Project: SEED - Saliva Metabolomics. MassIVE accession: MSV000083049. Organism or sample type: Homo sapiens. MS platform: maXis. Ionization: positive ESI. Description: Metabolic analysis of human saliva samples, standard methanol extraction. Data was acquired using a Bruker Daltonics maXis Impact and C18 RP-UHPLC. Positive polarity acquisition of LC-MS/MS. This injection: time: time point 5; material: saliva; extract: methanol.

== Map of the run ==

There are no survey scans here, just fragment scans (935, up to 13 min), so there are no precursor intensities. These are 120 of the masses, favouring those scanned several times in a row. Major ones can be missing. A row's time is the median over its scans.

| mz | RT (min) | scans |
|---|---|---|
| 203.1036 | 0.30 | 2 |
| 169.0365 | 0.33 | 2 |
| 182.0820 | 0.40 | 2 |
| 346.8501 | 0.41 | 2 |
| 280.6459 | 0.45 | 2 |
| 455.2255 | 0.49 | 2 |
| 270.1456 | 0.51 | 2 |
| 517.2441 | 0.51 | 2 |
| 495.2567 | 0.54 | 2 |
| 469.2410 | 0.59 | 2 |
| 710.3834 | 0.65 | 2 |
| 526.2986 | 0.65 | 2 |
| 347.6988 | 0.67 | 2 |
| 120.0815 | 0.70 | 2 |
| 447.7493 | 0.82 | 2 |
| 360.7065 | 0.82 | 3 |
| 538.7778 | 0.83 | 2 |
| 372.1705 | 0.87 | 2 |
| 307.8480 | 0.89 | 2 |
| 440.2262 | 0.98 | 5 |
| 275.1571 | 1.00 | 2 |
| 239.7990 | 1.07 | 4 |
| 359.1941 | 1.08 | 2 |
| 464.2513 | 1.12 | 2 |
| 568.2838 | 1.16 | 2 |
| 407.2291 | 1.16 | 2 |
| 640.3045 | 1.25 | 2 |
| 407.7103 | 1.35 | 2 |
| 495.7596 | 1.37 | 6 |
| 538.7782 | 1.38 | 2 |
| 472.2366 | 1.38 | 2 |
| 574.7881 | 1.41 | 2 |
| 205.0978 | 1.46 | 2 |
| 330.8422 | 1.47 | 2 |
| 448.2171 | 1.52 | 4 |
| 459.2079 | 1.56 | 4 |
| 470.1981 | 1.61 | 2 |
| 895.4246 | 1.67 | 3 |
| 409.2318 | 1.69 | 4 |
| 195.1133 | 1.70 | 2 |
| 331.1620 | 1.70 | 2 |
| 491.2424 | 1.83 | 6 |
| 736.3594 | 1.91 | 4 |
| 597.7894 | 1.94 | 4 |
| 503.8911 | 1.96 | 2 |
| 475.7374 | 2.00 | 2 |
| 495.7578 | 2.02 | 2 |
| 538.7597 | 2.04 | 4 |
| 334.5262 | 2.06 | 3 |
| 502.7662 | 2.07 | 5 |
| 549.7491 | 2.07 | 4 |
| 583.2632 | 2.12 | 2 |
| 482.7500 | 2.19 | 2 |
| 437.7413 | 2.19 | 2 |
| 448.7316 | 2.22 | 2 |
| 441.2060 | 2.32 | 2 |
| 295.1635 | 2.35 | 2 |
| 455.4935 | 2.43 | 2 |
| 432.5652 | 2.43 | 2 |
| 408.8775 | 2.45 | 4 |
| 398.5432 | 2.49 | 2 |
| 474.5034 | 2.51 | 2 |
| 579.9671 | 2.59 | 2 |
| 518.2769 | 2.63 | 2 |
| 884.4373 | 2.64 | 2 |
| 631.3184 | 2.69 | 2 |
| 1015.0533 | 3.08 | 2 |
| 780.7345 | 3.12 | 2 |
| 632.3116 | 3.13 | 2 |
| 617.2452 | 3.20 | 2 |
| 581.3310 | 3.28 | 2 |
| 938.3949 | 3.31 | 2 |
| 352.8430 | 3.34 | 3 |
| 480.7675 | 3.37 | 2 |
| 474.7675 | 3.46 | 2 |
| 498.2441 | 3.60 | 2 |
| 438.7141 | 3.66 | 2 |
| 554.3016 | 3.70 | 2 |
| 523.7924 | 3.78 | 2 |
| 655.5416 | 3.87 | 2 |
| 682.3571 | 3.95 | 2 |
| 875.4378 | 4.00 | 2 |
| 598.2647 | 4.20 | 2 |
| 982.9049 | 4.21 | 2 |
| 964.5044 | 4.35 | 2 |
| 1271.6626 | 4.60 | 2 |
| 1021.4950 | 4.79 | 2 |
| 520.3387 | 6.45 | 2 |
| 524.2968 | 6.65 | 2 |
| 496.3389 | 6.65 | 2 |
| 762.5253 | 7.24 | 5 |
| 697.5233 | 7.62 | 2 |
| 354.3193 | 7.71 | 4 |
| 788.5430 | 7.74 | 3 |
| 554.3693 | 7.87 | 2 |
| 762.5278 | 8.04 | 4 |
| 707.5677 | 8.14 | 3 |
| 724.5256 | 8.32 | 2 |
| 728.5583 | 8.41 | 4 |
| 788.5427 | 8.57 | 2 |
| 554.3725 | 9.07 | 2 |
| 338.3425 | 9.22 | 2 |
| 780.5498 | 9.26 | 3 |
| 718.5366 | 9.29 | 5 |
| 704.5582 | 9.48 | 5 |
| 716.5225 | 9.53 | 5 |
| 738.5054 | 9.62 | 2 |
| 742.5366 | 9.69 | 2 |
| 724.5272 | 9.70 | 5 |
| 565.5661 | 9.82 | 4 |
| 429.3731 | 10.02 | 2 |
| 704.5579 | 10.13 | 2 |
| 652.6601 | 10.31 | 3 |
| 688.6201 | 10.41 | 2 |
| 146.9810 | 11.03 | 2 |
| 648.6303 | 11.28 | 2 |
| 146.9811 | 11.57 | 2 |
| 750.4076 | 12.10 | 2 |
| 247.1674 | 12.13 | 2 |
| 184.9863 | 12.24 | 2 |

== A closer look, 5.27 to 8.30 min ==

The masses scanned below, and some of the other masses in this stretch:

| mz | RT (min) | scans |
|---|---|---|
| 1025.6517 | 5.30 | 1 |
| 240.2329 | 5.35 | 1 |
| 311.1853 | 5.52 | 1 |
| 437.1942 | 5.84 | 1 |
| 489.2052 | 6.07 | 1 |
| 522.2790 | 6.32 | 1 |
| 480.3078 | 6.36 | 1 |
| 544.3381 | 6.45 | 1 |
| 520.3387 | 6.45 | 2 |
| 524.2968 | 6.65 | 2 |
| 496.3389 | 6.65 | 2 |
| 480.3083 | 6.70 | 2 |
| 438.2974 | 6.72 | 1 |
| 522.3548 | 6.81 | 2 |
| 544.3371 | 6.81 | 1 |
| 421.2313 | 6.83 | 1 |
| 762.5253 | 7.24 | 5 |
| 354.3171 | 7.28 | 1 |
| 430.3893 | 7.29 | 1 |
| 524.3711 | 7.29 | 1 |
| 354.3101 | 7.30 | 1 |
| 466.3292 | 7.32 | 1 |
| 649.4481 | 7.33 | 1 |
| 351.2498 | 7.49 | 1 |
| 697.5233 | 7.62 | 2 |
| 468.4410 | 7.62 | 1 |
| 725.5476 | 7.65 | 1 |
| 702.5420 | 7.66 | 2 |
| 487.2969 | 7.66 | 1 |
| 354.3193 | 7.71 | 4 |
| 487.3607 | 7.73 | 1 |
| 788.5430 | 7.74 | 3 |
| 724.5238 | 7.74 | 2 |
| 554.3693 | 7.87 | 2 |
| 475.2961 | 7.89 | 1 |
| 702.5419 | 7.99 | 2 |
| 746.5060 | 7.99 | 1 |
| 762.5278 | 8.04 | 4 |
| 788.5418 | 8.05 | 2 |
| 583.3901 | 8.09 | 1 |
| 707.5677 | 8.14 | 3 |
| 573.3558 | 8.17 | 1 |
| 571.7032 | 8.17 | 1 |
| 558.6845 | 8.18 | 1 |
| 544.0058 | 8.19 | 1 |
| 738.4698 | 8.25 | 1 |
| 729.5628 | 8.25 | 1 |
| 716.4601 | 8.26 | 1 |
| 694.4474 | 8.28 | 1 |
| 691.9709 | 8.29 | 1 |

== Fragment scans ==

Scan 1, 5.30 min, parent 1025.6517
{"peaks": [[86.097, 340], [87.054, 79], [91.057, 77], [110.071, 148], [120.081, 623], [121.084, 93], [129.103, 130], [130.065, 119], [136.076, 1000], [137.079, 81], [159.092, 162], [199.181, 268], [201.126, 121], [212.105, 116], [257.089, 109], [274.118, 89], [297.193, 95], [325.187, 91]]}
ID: Small ions: 86.097 C5H12N+. Commonly read as 86.097 (leucine or isoleucine immonium), though other structures fit.

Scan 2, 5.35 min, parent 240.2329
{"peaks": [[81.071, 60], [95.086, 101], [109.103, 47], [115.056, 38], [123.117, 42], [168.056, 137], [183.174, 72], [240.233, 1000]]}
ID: Best ion formula, uncertain: C15H30NO+.
Peaks: 240.233 precursor | 183.174 C12H23O+ (C3H7N lost) | 123.117 C9H15+ | 109.103 C8H13+ | 95.086 C7H11+ | 81.071 C6H9+

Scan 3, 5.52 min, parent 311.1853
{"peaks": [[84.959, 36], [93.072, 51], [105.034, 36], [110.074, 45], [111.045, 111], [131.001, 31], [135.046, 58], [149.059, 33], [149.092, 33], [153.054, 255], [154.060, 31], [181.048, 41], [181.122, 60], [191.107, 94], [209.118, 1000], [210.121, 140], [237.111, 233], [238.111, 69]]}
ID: C17H27O5+; most likely C17H26O5 as [M+H]+. No structure assigned.
Peaks: 237.111 C13H17O4+ (C4H10O lost) | 209.118 C12H17O3+ | 191.107 C12H15O2+ | 181.122 C11H17O2+ | 153.054 C8H9O3+ | 135.046 C8H7O2+ | 111.045 C6H7O2+ | 93.072 C7H9+

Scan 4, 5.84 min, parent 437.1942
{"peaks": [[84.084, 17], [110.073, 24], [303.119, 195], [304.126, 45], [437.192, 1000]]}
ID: Best ion formula, uncertain: C24H30NaO6+. This scan alone may not settle the call.
Candidates for C24H30O6 [M+Na]+, with the chance of each: Dimethyldibenzylidene sorbitol, Cc1ccc(C2OC3COC(c4ccc(C)c(C)c4)OC3C(C(O)CO)O2)cc1C (20%) | CCc1ccc(C2OC3COC(c4ccc(CC)cc4)OC3C(C(O)CO)O2)cc1 (8%) | something else (72%)
Peaks: 437.192 precursor | 303.119 C15H20NaO5+

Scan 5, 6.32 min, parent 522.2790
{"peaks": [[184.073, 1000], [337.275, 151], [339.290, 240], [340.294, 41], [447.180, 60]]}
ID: A weak lead: LPS 18:2, C24H44NO9P, [M+H]+. This scan alone may not settle the call.
Peaks: 339.290 C21H39O3+ | 337.275 C21H37O3+ | 184.073 C5H15NO4P+

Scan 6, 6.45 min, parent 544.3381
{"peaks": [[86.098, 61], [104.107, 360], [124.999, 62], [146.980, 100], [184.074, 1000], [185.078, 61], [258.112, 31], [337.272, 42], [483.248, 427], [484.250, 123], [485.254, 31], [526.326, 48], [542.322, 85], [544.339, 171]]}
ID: Probably LPC 20:4, C28H50NO7P, as [M+H]+.
Peaks: 544.339 precursor | 526.326 C28H49NO6P+ (H2O lost) | 337.272 C21H37O3+ | 184.074 C5H15NO4P+ | 124.999 C2H6O4P+ | 104.107 C5H14NO+ | 86.098 C5H12N+

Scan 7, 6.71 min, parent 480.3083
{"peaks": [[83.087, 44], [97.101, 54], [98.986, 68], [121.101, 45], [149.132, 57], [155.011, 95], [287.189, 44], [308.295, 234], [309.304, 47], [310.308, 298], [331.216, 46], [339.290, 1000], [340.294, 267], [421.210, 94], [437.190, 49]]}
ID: Fragments are those of a lysophosphatidylethanolamine. Mass fits LPE 18:1, C23H46NO7P, as [M+H]+. Double-bond position and branching are not determined.
Peaks: 339.290 C21H39O3+ | 308.295 C20H38NO+ | 155.011 C3H8O5P+ | 149.132 C11H17+ | 121.101 C9H13+ | 98.986 H4O4P+ | 97.101 C7H13+ | 83.087 C6H11+

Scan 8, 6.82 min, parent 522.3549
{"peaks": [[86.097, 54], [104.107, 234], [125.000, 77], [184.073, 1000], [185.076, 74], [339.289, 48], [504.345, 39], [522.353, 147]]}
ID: Level 3: LPC 18:1 | C26H52NO7P | [M+H]+. Double-bond position and branching are not determined.
Peaks: 522.353 precursor | 339.289 C21H39O3+ | 184.073 C5H15NO4P+ | 125.000 C2H6O4P+ | 104.107 C5H14NO+ | 86.097 C5H12N+

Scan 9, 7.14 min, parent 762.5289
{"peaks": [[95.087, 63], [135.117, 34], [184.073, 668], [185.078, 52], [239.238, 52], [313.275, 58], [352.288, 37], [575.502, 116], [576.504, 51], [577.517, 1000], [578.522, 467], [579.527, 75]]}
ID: phosphatidylserine; PS 34:1; C40H76NO10P; [M+H]+. Sum composition; the individual chains are not resolved.
Peaks: 313.275 C19H37O3+ | 239.238 C16H31O+ | 95.087 C7H11+

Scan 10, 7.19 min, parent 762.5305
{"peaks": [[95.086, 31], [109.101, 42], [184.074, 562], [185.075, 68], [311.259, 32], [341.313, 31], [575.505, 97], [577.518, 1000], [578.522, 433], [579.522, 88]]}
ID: PS 34:1, C40H76NO10P, [M+H]+; phosphatidylserine by its class-specific fragments. Only the total of carbons and double bonds is known.
Peaks: 575.505 C37H67O4+ | 109.101 C8H13+

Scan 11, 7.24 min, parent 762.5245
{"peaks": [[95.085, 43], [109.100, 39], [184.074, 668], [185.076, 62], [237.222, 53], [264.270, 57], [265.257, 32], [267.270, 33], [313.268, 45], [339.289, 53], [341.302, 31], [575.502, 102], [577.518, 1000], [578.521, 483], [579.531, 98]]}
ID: C40H77NO10P+; most likely C40H76NO10P as [M+H]+. No structure assigned.
Peaks: 339.289 C21H39O3+ | 264.270 C18H34N+ | 237.222 C16H29O+ | 184.074 C5H15NO4P+ | 95.085 C7H11+

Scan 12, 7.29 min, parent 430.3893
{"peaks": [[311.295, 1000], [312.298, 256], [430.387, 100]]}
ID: Tentatively bis(2-hydroxyethyl)-methyl-(2-octadecanoyloxyethyl)azanium, CCCCCCCCCCCCCCCCCC(=O)OCC[N+](C)(CCO)CCO or a related isomer (C25H52NO4, [M]+).
Peaks: 430.387 precursor | 311.295 C20H39O2+

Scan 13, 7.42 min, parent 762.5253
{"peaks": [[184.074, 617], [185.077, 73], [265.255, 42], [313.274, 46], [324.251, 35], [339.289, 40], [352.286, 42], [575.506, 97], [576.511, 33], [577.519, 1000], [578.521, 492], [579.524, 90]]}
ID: phosphatidylserine; PS 34:1; C40H76NO10P; [M+H]+.
Peaks: 575.506 C37H67O4+ | 352.286 C21H38NO3+ | 339.289 C21H39O3+ | 313.274 C19H37O3+ | 265.255 C18H33O+

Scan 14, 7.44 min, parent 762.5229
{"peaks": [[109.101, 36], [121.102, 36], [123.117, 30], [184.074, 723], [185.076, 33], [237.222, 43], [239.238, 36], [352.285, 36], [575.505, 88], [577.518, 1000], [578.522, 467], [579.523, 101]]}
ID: C40H77NO10P+; most likely C40H76NO10P as [M+H]+. No structure assigned.
Peaks: 575.505 C37H67O4+ | 237.222 C16H29O+ | 184.074 C5H15NO4P+

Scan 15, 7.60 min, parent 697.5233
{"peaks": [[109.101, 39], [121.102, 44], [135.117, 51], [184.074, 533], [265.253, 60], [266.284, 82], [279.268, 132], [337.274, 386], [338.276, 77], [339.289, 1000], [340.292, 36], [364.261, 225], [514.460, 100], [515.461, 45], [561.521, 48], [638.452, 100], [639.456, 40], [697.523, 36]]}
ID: The ion is C37H75N2NaO6P+.
Peaks: 697.523 precursor | 638.452 C34H66NNaO6P+ (C3H9N lost) | 266.284 C18H36N+ | 135.117 C10H15+ | 121.102 C9H13+

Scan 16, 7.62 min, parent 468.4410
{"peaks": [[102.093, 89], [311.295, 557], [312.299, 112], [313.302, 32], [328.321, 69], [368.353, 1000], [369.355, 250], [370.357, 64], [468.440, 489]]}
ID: Tentatively CCCCCCCCCCCCCCCCCC(=O)OCCN1C(C)(C)CC(O)CC1(C)C or a related isomer (C29H57NO3, [M+H]+).
Peaks: 468.440 precursor | 368.353 C23H46NO2+ | 328.321 C20H42NO2+ | 311.295 C20H39O2+ | 102.093 C5H12NO+

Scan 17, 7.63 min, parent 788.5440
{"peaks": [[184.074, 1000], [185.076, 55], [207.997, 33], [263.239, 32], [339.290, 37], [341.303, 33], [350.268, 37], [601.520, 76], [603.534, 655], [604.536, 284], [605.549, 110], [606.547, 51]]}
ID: PS 36:2, C42H78NO10P, [M+H]+; phosphatidylserine by its class-specific fragments. Only the total of carbons and double bonds is known.
Peaks: 606.547 C38H72NO4+

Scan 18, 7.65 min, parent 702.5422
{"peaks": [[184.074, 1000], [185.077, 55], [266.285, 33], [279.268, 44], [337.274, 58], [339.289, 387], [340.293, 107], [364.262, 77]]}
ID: The ion is C39H77NO7P+.
Peaks: 339.289 C21H39O3+ | 337.274 C21H37O3+ | 279.268 C19H35O+ | 184.074 C5H15NO4P+

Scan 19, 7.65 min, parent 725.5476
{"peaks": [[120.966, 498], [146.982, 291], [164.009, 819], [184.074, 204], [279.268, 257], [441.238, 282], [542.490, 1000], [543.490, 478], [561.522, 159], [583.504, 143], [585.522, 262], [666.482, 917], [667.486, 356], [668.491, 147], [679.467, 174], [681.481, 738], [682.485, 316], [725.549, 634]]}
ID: Neutral losses: C3H9N to 666.482.

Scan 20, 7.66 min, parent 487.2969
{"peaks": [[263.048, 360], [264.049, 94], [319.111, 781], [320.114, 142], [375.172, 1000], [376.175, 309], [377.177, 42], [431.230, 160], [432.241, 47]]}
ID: [M+H]+ of C29H43O4P; best candidate, uncertain: CC(C)(C)c1cc2c(c(C(C)(C)C)c1)OP(=O)(O)Oc1c(cc(C(C)(C)C)cc1C(C)(C)C)C2. Class: Organic phosphoric acids and derivatives.
Candidates for C29H43O4P [M+H]+, with the chance of each: CC(C)(C)c1cc2c(c(C(C)(C)C)c1)OP(=O)(O)Oc1c(cc(C(C)(C)C)cc1C(C)(C)C)C2 (52%) | CC(C)(C)c1ccc2c(C(C)(C)C)c1Cc1c(C(C)(C)C)ccc(c1C(C)(C)C)OP(=O)(O)O2 (4%) | COP1(=O)Oc2c(cc(C(C)(C)C)cc2C(C)(C)C)-c2cc(C(C)(C)C)cc(C(C)(C)C)c2O1 (4%) | CC(C)(C)c1cc2c(c(C(C)(C)C)c1)Cc1c(cc(C(C)(C)C)cc1C(C)(C)C)OP(=O)(O)O2 (4%) | something else (36%)
Peaks: 375.172 C21H28O4P+ | 319.111 C17H20O4P+

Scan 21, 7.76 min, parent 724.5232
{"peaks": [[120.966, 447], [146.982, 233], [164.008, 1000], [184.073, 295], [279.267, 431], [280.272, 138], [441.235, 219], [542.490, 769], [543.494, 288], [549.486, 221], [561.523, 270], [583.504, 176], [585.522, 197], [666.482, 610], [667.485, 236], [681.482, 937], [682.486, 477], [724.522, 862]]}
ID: Best ion formula, uncertain: C39H76NNaO7P+.
Peaks: 724.522 precursor | 682.486 C36H70NNaO7P+ (C3H6 lost) | 681.482 C37H71NaO7P+ (C2H5N lost) | 441.235 C21H39NaO6P+ | 164.008 C2H8NNaO4P+ | 146.982 C2H5NaO4P+

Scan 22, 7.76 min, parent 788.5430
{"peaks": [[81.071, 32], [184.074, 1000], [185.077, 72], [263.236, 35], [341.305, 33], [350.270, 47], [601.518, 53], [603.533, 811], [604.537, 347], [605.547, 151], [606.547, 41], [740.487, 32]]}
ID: phosphatidylserine; PS 36:2; C42H78NO10P; [M+H]+.
Peaks: 350.270 C21H36NO3+

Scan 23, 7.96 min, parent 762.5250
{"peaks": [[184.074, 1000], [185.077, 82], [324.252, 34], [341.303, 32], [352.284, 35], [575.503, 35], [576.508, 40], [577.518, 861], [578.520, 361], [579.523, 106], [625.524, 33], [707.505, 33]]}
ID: [M+H]+ of PS 34:1, C40H76NO10P (rule-based lipid annotation).
Peaks: 576.508 C33H71NO4P+

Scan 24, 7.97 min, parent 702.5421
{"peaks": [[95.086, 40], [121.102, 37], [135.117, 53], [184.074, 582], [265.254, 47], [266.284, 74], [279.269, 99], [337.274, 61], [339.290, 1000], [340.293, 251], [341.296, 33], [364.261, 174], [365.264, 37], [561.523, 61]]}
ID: The ion is C39H77NO7P+. Class: Glycerophospholipids.
Peaks: 561.523 C37H69O3+ | 339.290 C21H39O3+ | 337.274 C21H37O3+ | 279.269 C19H35O+ | 266.284 C18H36N+ | 265.254 C18H33O+ | 184.074 C5H15NO4P+ | 135.117 C10H15+

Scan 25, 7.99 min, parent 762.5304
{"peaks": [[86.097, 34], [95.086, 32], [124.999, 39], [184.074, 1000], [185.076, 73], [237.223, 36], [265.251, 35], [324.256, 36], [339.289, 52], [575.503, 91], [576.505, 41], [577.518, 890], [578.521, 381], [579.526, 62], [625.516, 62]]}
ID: Lipid: PS 34:1 (C40H76NO10P, [M+H]+).
Peaks: 625.516 C34H74O7P+ | 339.289 C21H39O3+

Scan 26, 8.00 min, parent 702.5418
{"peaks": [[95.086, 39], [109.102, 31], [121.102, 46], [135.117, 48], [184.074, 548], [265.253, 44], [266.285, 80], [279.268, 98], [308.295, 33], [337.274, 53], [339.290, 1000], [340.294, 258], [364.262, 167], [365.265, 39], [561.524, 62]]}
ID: The ion is C39H77NO7P+. Class: Glycerophospholipids.
Peaks: 561.524 C37H69O3+ | 339.290 C21H39O3+ | 337.274 C21H37O3+ | 279.268 C19H35O+ | 266.285 C18H36N+ | 265.253 C18H33O+ | 184.074 C5H15NO4P+ | 135.117 C10H15+ | 121.102 C9H13+

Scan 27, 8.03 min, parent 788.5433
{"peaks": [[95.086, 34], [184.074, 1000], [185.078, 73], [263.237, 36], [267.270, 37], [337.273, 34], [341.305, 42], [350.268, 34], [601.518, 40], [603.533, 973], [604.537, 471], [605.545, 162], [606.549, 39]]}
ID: phosphatidylserine; PS 36:2; C42H78NO10P; [M+H]+. Only the total of carbons and double bonds is known.
Peaks: 341.305 C21H41O3+

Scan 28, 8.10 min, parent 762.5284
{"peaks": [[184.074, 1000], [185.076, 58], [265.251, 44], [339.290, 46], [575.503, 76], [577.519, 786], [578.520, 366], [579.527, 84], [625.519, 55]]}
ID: PS 34:1, C40H76NO10P, [M+H]+; phosphatidylserine by its class-specific fragments.
Peaks: 625.519 C34H74O7P+ | 339.290 C21H39O3+ | 265.251 C18H33O+

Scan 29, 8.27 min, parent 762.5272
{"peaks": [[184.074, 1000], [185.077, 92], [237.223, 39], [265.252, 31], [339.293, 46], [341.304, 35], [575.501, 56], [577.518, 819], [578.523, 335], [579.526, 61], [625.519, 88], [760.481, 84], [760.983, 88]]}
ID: C40H77NO10P+; most likely C40H76NO10P as [M+H]+. No structure assigned.
Peaks: 625.519 C34H74O7P+ | 339.293 C21H39O3+ | 184.074 C5H15NO4P+

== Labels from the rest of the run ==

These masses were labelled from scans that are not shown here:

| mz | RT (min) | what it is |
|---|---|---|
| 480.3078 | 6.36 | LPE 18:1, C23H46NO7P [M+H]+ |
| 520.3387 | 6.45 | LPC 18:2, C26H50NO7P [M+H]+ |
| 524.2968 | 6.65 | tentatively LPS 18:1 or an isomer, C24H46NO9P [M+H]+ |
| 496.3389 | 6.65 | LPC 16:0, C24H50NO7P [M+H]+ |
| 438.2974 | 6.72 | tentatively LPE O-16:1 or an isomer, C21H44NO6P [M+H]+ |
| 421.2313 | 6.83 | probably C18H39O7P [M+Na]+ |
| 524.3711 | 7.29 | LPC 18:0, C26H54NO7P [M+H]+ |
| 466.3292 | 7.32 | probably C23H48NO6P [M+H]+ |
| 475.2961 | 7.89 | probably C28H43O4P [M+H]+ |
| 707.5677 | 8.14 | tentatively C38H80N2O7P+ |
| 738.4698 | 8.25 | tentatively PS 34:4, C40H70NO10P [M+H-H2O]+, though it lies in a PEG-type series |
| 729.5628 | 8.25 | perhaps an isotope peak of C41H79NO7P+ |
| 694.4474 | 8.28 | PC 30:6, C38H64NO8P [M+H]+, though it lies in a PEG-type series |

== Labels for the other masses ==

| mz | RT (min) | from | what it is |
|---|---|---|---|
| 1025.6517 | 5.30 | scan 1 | unlabelled |
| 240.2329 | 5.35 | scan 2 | tentatively C15H30NO+ |
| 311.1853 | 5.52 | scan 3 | probably C17H26O5 [M+H]+ |
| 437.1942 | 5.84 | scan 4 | tentatively C24H30NaO6+ |
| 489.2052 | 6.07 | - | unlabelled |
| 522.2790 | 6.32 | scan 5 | tentatively LPS 18:2, C24H44NO9P [M+H]+ |
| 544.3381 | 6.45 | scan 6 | likely LPC 20:4, C28H50NO7P [M+H]+ |
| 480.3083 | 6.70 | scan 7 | LPE 18:1, C23H46NO7P [M+H]+ |
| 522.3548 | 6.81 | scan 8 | LPC 18:1, C26H52NO7P [M+H]+ |
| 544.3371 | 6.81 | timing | probably [M+Na]+ of the molecule that gives 522.3548 (LPC 18:1) |
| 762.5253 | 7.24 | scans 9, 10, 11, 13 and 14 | PS 34:1, C40H76NO10P [M+H]+ |
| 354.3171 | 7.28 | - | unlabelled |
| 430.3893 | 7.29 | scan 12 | tentatively bis(2-hydroxyethyl)-methyl-(2-octadecanoyloxyethyl)azanium or an isomer, C25H52NO4 [M]+, usually a lab contaminant |
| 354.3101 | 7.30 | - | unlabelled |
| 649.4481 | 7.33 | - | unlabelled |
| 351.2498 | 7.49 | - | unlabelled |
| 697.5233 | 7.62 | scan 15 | C37H75N2NaO6P+ |
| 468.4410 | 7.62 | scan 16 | tentatively CCCCCCCCCCCCCCCCCC(=O)OCCN1C(C)(C)CC(O)CC1(C)C or an isomer, C29H57NO3 [M+H]+, usually a lab contaminant |
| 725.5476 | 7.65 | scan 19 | unlabelled |
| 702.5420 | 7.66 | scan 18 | C39H77NO7P+ |
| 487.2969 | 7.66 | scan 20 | tentatively CC(C)(C)c1cc2c(c(C(C)(C)C)c1)OP(=O)(O)Oc1c(cc(C(C)(C)C)cc1C(C)(C)C)C2, C29H43O4P [M+H]+, usually a lab contaminant |
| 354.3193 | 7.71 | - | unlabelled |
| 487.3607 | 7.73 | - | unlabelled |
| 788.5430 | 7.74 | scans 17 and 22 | PS 36:2, C42H78NO10P [M+H]+ |
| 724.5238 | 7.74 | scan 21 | tentatively C39H76NNaO7P+ |
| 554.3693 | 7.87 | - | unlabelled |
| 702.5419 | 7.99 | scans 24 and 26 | C39H77NO7P+ |
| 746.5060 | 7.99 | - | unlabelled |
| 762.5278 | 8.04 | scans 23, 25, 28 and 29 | PS 34:1, C40H76NO10P [M+H]+ |
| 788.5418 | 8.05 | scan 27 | PS 36:2, C42H78NO10P [M+H]+ |
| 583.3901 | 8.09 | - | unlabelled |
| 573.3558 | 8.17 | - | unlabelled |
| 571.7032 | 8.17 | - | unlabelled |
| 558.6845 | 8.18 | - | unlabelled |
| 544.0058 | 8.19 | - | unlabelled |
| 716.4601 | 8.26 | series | probably a PEG-type polymer or detergent, one of a series 44.026 Da apart in neutral mass |
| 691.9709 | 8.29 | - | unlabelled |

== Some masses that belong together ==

- At 6.81 min, 2 masses probably come from one molecule, LPC 18:1 (C26H52NO7P): 522.3548 [M+H]+ and 544.3371 [M+Na]+.